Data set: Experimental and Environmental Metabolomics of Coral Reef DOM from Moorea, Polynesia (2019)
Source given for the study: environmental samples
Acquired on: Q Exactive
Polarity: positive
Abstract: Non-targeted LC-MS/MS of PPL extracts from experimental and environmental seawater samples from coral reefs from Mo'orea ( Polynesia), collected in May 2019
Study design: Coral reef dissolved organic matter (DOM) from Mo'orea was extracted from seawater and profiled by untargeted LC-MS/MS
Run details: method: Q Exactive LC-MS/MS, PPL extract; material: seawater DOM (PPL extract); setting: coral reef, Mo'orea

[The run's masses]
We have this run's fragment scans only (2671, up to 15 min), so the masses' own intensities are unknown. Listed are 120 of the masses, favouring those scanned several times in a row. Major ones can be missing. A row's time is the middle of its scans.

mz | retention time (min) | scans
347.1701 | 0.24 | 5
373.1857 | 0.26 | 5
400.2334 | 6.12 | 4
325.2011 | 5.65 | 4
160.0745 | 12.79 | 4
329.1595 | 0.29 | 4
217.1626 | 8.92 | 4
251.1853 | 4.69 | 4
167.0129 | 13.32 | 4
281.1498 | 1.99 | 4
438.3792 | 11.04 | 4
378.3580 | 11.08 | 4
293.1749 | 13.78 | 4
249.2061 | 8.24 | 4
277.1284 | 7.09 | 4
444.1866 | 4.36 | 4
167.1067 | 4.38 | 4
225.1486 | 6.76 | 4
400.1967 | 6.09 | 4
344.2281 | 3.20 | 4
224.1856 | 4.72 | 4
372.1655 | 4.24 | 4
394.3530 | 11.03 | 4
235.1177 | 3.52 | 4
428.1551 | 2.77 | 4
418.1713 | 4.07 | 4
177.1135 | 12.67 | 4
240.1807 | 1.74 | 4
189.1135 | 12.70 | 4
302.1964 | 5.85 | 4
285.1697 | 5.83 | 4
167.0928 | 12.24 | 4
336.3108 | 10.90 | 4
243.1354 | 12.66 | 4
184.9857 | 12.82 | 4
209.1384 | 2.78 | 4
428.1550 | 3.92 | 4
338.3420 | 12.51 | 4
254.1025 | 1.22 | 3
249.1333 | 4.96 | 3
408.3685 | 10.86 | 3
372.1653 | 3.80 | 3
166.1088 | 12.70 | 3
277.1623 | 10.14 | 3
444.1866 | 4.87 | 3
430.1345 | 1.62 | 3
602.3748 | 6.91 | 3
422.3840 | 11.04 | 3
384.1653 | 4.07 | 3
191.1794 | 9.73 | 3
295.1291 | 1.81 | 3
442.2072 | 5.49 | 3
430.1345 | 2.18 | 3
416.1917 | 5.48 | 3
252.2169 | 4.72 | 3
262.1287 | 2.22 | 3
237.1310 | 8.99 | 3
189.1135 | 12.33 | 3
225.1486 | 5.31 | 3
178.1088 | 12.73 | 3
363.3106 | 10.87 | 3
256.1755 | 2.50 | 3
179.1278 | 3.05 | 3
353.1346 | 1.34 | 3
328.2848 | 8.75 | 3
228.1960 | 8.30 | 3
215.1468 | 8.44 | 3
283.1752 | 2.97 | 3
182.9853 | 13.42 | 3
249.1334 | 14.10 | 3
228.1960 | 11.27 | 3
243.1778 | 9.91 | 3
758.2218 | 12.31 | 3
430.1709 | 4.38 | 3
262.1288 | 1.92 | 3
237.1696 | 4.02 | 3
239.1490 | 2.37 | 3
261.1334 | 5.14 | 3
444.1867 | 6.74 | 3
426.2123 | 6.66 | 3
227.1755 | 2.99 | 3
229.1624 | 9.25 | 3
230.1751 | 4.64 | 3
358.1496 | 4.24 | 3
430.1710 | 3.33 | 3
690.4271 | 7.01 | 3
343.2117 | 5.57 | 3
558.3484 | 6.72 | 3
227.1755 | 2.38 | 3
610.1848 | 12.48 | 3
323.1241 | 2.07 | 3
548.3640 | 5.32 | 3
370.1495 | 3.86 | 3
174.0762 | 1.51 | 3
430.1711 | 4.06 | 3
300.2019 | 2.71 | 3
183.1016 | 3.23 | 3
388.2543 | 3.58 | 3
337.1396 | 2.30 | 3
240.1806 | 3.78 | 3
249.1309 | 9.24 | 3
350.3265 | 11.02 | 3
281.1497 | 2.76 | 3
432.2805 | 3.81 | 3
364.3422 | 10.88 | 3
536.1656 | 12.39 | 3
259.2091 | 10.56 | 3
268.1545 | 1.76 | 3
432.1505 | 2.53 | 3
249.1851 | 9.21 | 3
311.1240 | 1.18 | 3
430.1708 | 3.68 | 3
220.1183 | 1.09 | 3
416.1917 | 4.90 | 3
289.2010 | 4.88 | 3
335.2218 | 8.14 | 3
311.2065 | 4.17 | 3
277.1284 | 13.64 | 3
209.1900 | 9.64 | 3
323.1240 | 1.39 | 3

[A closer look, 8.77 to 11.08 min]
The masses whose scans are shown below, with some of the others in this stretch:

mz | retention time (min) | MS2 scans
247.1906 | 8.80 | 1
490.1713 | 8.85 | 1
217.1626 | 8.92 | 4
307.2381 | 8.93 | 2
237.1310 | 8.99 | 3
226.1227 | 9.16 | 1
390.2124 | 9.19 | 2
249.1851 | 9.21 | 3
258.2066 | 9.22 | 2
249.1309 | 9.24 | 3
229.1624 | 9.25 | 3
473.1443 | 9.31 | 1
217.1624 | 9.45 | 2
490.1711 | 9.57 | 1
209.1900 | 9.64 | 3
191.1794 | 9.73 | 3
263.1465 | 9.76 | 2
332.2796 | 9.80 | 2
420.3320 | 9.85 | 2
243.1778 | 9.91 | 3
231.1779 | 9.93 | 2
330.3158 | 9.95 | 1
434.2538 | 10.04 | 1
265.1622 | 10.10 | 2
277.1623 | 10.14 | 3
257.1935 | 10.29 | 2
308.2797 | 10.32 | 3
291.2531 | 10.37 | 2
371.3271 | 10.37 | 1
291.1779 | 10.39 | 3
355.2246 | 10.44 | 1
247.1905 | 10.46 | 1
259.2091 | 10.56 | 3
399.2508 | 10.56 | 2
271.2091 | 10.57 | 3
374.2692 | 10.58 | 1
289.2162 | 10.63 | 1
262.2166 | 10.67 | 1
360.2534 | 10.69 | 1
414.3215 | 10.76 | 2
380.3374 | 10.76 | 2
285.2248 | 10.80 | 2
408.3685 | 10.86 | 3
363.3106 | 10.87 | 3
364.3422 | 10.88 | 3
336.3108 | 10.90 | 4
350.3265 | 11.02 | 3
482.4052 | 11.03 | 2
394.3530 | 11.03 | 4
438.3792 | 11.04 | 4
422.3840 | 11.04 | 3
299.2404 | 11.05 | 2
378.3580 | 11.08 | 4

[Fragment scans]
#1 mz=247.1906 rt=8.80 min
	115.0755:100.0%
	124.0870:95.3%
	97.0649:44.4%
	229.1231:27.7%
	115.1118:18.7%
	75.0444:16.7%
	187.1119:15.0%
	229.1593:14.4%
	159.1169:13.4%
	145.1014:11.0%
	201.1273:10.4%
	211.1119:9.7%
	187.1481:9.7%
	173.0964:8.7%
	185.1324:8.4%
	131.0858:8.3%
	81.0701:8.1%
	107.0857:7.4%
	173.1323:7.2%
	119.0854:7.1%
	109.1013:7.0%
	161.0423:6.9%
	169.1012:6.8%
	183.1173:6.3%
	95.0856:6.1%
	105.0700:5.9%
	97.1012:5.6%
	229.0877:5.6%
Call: The ion is C13H27O4+. Another ion of the same compound would help confirm this.
Peak assignments: 75.0444 C3H7O2+; 81.0701 C6H9+; 95.0856 C7H11+; 97.0649 C6H9O+; 97.1012 C7H13+; 105.0700 C8H9+; 107.0857 C8H11+; 109.1013 C8H13+; 115.0755 C6H11O2+; 115.1118 C7H15O+; 119.0854 C9H11+; 131.0858 C10H11+; 145.1014 C11H13+; 159.1169 C12H15+

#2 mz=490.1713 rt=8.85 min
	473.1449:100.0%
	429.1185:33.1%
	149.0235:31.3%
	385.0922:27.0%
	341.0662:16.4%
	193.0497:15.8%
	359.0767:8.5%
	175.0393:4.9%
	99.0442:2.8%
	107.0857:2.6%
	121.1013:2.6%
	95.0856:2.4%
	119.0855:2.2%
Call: Likely formula C24H24O10 ([M+NH4]+, ion C24H28NO10+). Likely class: Carboxylic acids and derivatives.
Peak assignments: 149.0235 C8H5O3+; 175.0393 C10H7O3+; 193.0497 C10H9O4+; 341.0662 C18H13O7+; 359.0767 C18H15O8+; 385.0922 C20H17O8+; 429.1185 C22H21O9+ loss of C2H7NO; 473.1449 C24H25O10+ loss of NH3
Possible structures for C24H24O10 [M+NH4]+ (probability): 0.22 O=C1OCCOCCOC(=O)c2ccc(cc2)C(=O)OCCOCCOC(=O)c2ccc1cc2; 0.13 O=C1OCCOCCOC(=O)c2cccc(c2)C(=O)OCCOCCOC(=O)c2cccc1c2; 0.05 O=C1OCCOCCOC(=O)c2ccccc2C(=O)OCCOCCOC(=O)c2ccccc21; 0.60 none of these

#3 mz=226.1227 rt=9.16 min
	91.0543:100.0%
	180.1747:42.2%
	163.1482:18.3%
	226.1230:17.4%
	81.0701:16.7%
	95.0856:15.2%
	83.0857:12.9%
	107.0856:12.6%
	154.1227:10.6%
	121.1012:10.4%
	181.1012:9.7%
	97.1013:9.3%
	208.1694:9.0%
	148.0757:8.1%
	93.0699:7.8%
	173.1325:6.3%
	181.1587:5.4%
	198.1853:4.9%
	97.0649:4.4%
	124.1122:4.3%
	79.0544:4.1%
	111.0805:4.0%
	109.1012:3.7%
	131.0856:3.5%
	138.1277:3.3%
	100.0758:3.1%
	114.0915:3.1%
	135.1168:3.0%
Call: The ion is C15H16NO+.
Peak assignments: 79.0544 C6H7+; 81.0701 C6H9+; 83.0857 C6H11+; 91.0543 C7H7+; 93.0699 C7H9+; 95.0856 C7H11+; 97.0649 C6H9O+; 107.0856 C8H11+; 121.1012 C9H13+; 148.0757 C9H10NO+ loss of C6H6; 181.1012 C14H13+ loss of CH3NO; 226.1230 C15H16NO+ precursor

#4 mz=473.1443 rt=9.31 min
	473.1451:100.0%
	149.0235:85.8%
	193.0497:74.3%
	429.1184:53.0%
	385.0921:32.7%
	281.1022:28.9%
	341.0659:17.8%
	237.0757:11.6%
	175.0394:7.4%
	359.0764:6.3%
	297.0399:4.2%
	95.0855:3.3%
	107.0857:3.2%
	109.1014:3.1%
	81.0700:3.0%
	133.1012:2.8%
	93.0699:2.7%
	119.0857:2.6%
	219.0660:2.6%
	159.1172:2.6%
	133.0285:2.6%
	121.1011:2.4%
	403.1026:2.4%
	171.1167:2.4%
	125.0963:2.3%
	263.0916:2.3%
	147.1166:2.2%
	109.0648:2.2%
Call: The ion is C24H25O10+. Likely class: Carboxylic acids and derivatives.
Peak assignments: 149.0235 C8H5O3+; 175.0394 C10H7O3+; 193.0497 C10H9O4+; 237.0757 C12H13O5+; 281.1022 C14H17O6+; 297.0399 C16H9O6+; 341.0659 C18H13O7+; 359.0764 C18H15O8+; 385.0921 C20H17O8+ loss of C4H8O2; 429.1184 C22H21O9+ loss of C2H4O; 473.1451 C24H25O10+ precursor

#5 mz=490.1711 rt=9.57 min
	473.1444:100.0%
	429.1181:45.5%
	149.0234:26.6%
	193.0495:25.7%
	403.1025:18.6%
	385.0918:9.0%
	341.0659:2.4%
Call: Likely formula C24H24O10 ([M+NH4]+, ion C24H28NO10+). Likely class: Carboxylic acids and derivatives.
Peak assignments: 149.0234 C8H5O3+; 193.0495 C10H9O4+; 385.0918 C20H17O8+; 403.1025 C20H19O9+ loss of C4H9NO; 429.1181 C22H21O9+ loss of C2H7NO; 473.1444 C24H25O10+ loss of NH3
Possible structures for C24H24O10 [M+NH4]+ (probability): 0.22 O=C1OCCOCCOC(=O)c2ccc(cc2)C(=O)OCCOCCOC(=O)c2ccc1cc2; 0.13 O=C1OCCOCCOC(=O)c2cccc(c2)C(=O)OCCOCCOC(=O)c2cccc1c2; 0.05 O=C1OCCOCCOC(=O)c2ccccc2C(=O)OCCOCCOC(=O)c2ccccc21; 0.60 none of these

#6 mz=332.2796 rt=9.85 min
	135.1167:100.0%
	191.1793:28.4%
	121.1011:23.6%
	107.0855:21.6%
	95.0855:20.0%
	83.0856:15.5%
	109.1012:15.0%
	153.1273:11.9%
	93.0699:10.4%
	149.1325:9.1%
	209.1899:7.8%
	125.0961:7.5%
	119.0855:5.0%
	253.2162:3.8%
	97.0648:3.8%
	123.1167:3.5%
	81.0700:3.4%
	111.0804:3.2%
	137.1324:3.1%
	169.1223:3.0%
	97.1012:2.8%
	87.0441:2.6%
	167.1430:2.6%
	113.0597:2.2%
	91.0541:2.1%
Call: Likely formula C18H34O4 ([M+NH4]+, ion C18H38NO4+).
Peak assignments: 83.0856 C6H11+; 93.0699 C7H9+; 95.0855 C7H11+; 107.0855 C8H11+; 109.1012 C8H13+; 119.0855 C9H11+; 121.1011 C9H13+; 125.0961 C8H13O+; 135.1167 C10H15+; 149.1325 C11H17+; 153.1273 C10H17O+
Possible structures for C18H34O4 [M+NH4]+ (probability): 0.29 CC(C)CC(C)(C#CC(C)(CC(C)C)OCCO)OCCO; 0.71 none of these

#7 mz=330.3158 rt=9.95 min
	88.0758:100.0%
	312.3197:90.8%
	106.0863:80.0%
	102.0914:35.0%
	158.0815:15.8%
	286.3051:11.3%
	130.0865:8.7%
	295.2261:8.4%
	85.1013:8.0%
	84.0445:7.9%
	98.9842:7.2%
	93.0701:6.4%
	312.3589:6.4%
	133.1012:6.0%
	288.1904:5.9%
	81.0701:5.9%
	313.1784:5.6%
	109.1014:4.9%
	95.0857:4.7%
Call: The ion is C23H40N+. This scan alone may not settle the call.

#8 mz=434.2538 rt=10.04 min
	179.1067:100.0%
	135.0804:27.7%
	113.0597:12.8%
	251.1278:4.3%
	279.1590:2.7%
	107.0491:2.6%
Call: The ion is C24H36NO6+. Likely class: Benzene and substituted derivatives.
Peak assignments: 113.0597 C6H9O2+; 135.0804 C9H11O+; 179.1067 C11H15O2+; 251.1278 C14H19O4+

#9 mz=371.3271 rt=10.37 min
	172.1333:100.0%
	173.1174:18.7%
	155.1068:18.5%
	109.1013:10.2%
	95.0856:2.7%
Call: Ion formula probably C21H43N2O3+. Another ion of the same compound would help confirm this.
Peak assignments: 109.1013 C8H13+; 155.1068 C9H15O2+; 172.1333 C9H18NO2+; 173.1174 C9H17O3+

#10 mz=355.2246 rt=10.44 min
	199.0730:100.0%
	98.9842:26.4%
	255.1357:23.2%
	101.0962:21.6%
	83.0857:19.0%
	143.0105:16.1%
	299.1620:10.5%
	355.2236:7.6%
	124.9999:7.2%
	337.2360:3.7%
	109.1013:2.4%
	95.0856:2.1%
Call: Likely formula C16H35O6P ([M+H]+, ion C16H36O6P+). Likely class: Organic phosphoric acids and derivatives.
Peak assignments: 83.0857 C6H11+; 98.9842 H4O4P+; 101.0962 C6H13O+; 124.9999 C2H6O4P+; 143.0105 C2H8O5P+; 199.0730 C6H16O5P+; 255.1357 C10H24O5P+; 299.1620 C12H28O6P+ loss of C4H8; 355.2236 C16H36O6P+ precursor
Possible structures for C16H35O6P [M+H]+ (probability): 0.22 CCCCOCCOP(=O)(OCCCC)OCCOCCCC (in silico); 0.78 none of these

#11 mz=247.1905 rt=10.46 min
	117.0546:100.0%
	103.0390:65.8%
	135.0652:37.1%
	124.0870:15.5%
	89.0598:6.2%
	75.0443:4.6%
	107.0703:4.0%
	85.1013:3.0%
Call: Likely formula C13H26O4 ([M+H]+, ion C13H27O4+).
Peak assignments: 75.0443 C3H7O2+; 89.0598 C4H9O2+; 103.0390 C4H7O3+; 107.0703 C4H11O3+; 117.0546 C5H9O3+; 135.0652 C5H11O4+

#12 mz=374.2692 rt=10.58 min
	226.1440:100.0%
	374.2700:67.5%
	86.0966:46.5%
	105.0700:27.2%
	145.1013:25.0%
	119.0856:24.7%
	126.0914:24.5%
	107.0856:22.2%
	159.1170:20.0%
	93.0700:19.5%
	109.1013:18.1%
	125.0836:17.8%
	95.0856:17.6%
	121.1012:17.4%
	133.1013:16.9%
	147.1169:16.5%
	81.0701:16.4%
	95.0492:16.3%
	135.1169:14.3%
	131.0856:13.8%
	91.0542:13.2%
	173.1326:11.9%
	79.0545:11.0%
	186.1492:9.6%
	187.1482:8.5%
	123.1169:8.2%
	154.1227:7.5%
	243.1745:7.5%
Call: Likely formula C23H35NO3 ([M+H]+, ion C23H36NO3+).
Peak assignments: 79.0545 C6H7+; 81.0701 C6H9+; 86.0966 C5H12N+; 91.0542 C7H7+; 93.0700 C7H9+; 95.0492 C6H7O+; 95.0856 C7H11+; 105.0700 C8H9+; 107.0856 C8H11+; 109.1013 C8H13+; 119.0856 C9H11+; 121.1012 C9H13+; 123.1169 C9H15+; 126.0914 C7H12NO+; 131.0856 C10H11+; 133.1013 C10H13+; 135.1169 C10H15+; 145.1013 C11H13+; 147.1169 C11H15+; 154.1227 C9H16NO+; 159.1170 C12H15+; 173.1326 C13H17+; 186.1492 C10H20NO2+; 187.1482 C14H19+; 226.1440 C12H20NO3+; 243.1745 C17H23O+; 374.2700 C23H36NO3+ precursor

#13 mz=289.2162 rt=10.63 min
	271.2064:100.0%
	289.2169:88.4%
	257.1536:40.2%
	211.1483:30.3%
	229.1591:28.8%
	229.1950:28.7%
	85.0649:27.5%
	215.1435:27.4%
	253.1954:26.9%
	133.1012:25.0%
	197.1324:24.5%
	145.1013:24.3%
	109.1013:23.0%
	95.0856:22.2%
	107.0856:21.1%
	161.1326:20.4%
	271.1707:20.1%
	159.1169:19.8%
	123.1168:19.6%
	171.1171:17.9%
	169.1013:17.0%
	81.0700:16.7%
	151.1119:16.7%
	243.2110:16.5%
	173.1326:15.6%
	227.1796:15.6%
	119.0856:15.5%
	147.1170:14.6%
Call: The ion is C19H29O2+.
Peak assignments: 81.0700 C6H9+; 85.0649 C5H9O+; 95.0856 C7H11+; 107.0856 C8H11+; 109.1013 C8H13+; 119.0856 C9H11+; 123.1168 C9H15+; 133.1012 C10H13+; 145.1013 C11H13+; 147.1170 C11H15+; 151.1119 C10H15O+; 159.1169 C12H15+; 161.1326 C12H17+; 171.1171 C13H15+; 173.1326 C13H17+; 211.1483 C16H19+; 215.1435 C15H19O+ loss of C4H10O; 227.1796 C17H23+ loss of C2H6O2; 229.1591 C16H21O+ loss of C3H8O; 229.1950 C17H25+ loss of C2H4O2; 243.2110 C18H27+ loss of CH2O2; 253.1954 C19H25+ loss of 2 H2O; 271.2064 C19H27O+ loss of H2O; 289.2169 C19H29O2+ precursor

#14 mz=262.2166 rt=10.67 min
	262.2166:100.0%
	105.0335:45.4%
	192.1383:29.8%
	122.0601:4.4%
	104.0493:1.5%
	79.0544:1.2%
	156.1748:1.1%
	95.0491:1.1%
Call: The ion is C17H28NO+.
Peak assignments: 105.0335 C7H5O+; 122.0601 C7H8NO+; 192.1383 C12H18NO+ loss of C5H10; 262.2166 C17H28NO+ precursor

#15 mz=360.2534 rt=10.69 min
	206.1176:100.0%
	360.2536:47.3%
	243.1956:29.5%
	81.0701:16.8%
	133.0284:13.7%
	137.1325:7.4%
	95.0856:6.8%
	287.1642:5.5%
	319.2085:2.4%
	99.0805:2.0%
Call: The ion is C22H34NO3+.
Peak assignments: 81.0701 C6H9+; 95.0856 C7H11+; 133.0284 C8H5O2+; 137.1325 C10H17+; 206.1176 C12H16NO2+; 243.1956 C14H27O3+; 287.1642 C18H23O3+ loss of C4H11N; 360.2536 C22H34NO3+ precursor

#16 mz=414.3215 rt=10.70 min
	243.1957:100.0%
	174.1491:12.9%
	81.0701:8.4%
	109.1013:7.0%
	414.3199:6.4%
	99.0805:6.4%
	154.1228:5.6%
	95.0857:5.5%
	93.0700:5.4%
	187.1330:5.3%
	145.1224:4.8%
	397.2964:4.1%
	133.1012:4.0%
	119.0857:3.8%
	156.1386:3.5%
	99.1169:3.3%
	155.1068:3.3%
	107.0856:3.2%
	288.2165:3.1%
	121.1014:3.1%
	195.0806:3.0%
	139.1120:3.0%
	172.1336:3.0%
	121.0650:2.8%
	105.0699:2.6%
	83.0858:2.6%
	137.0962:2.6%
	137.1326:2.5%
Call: The ion is C23H44NO5+.
Peak assignments: 81.0701 C6H9+; 93.0700 C7H9+; 95.0857 C7H11+; 99.0805 C6H11O+; 109.1013 C8H13+; 145.1224 C8H17O2+; 154.1228 C9H16NO+; 174.1491 C9H20NO2+; 187.1330 C10H19O3+; 243.1957 C14H27O3+; 397.2964 C23H41O5+ loss of NH3; 414.3199 C23H44NO5+ precursor

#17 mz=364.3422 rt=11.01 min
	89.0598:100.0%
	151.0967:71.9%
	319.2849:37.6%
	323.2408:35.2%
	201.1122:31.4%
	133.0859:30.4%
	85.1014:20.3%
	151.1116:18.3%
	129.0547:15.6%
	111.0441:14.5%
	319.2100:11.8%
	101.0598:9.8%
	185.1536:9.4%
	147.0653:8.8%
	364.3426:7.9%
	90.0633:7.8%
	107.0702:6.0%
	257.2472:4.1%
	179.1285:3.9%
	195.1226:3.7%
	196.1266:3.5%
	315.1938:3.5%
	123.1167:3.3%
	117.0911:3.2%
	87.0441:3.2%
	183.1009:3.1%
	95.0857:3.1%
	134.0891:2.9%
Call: [M+NH4]+ of C20H42O4; a weak lead is 2-[2-(2-tetradecoxyethoxy)ethoxy]ethanol, CCCCCCCCCCCCCCOCCOCCOCCO or something close to it. Likely class: Organooxygen compounds.
Peak assignments: 85.1014 C6H13+; 101.0598 C5H9O2+; 107.0702 C4H11O3+; 151.0967 C6H15O4+; 151.1116 C10H15O+; 185.1536 C11H21O2+; 319.2849 C18H39O4+ loss of C2H7N; 364.3426 C20H46NO4+ precursor
Possible structures for C20H42O4 [M+NH4]+ (probability): 0.22 2-[2-(2-tetradecoxyethoxy)ethoxy]ethanol, CCCCCCCCCCCCCCOCCOCCOCCO; 0.78 none of these

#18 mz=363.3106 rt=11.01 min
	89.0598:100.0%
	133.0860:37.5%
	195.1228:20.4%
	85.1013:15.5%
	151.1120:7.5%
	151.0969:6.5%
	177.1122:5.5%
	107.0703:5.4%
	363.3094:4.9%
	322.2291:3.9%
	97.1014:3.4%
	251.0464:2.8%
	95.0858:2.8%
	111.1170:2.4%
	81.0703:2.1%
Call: [M+H]+ of C20H42O5; a weak lead is 3,6,9,12-Tetraoxatetracosan-1-ol, CCCCCCCCCCCCOCCOCCOCCOCCO or something close to it. Likely class: Organooxygen compounds.
Peak assignments: 85.1013 C6H13+; 107.0703 C4H11O3+; 151.0969 C6H15O4+; 151.1120 C10H15O+; 195.1228 C8H19O5+; 363.3094 C20H43O5+ precursor
Possible structures for C20H42O5 [M+H]+ (probability): 0.31 3,6,9,12-Tetraoxatetracosan-1-ol, CCCCCCCCCCCCOCCOCCOCCOCCO; 0.03 2-[2-[2-[2-(3-methylundecoxy)ethoxy]ethoxy]ethoxy]ethanol, CCCCCCCCC(C)CCOCCOCCOCCOCCO; 0.66 none of these

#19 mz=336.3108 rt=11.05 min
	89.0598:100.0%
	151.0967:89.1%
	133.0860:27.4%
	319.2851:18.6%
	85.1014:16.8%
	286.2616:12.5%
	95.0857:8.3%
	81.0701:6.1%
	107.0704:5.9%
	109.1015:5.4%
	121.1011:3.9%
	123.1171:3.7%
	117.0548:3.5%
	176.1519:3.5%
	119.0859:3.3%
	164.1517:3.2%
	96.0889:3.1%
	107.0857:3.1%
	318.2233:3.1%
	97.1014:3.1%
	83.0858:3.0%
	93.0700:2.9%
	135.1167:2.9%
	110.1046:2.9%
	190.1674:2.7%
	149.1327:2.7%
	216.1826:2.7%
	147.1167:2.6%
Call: [M+NH4]+ of C18H38O4; a weak lead is Triethylene Glycol Monododecyl Ether, CCCCCCCCCCCCOCCOCCOCCO or something close to it. Likely class: Organooxygen compounds.
Peak assignments: 81.0701 C6H9+; 85.1014 C6H13+; 95.0857 C7H11+; 107.0704 C4H11O3+; 109.1015 C8H13+; 151.0967 C6H15O4+; 319.2851 C18H39O4+ loss of NH3

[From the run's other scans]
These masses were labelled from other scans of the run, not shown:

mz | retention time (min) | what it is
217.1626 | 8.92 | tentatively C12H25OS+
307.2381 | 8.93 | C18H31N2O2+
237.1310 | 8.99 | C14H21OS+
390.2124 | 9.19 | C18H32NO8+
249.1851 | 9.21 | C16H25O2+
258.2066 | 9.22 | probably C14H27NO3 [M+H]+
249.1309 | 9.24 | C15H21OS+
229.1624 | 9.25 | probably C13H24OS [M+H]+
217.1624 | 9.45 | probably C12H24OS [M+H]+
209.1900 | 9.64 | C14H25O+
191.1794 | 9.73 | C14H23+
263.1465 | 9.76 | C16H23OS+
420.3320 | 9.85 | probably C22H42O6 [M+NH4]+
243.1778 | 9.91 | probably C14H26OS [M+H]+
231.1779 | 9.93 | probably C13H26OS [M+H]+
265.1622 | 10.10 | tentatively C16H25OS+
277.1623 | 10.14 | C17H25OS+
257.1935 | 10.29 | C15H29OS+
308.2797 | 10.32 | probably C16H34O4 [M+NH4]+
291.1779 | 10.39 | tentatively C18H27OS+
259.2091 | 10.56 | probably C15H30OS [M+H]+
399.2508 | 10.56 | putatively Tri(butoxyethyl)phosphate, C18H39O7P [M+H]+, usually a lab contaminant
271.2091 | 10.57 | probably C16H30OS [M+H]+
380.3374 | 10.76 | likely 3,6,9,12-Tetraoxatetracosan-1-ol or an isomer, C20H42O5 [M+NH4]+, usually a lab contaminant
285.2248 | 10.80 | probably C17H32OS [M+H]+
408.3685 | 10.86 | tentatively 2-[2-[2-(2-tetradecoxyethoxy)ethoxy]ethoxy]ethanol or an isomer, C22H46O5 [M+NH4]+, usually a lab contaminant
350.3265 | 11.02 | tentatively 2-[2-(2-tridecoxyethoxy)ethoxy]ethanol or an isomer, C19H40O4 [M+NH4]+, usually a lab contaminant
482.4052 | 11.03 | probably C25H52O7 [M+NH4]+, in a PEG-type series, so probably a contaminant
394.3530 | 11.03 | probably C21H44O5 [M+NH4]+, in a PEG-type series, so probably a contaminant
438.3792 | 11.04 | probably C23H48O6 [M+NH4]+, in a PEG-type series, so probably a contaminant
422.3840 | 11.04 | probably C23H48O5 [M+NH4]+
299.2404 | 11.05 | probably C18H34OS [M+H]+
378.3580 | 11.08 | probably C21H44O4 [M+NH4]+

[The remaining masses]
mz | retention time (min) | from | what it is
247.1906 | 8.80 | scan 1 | probably C13H27O4+
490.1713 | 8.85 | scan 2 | probably C24H24O10 [M+NH4]+
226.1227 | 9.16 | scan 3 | C15H16NO+
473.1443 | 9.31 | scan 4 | C24H25O10+
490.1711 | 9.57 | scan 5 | probably C24H24O10 [M+NH4]+
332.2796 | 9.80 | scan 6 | probably C18H34O4 [M+NH4]+
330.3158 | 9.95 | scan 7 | probably C23H40N+
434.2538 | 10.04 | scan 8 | C24H36NO6+
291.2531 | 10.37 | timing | probably [M+H]+ of the molecule that gives 308.2797 (C16H34O4)
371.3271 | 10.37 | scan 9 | tentatively C21H43N2O3+
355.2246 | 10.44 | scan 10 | probably C16H35O6P [M+H]+
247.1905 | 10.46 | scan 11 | probably C13H26O4 [M+H]+
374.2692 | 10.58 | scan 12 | probably C23H35NO3 [M+H]+
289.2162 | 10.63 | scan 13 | C19H29O2+
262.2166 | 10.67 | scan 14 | C17H28NO+
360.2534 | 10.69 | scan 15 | C22H34NO3+
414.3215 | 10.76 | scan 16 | C23H44NO5+
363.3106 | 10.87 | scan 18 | tentatively 3,6,9,12-Tetraoxatetracosan-1-ol or an isomer, C20H42O5 [M+H]+, usually a lab contaminant
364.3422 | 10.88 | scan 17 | tentatively 2-[2-(2-tetradecoxyethoxy)ethoxy]ethanol or an isomer, C20H42O4 [M+NH4]+, usually a lab contaminant
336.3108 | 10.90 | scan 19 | tentatively Triethylene Glycol Monododecyl Ether or an isomer, C18H38O4 [M+NH4]+, usually a lab contaminant

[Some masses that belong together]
- At 10.32 min, 2 masses probably come from one molecule, C16H34O4: 308.2797 [M+NH4]+ and 291.2531 [M+H]+.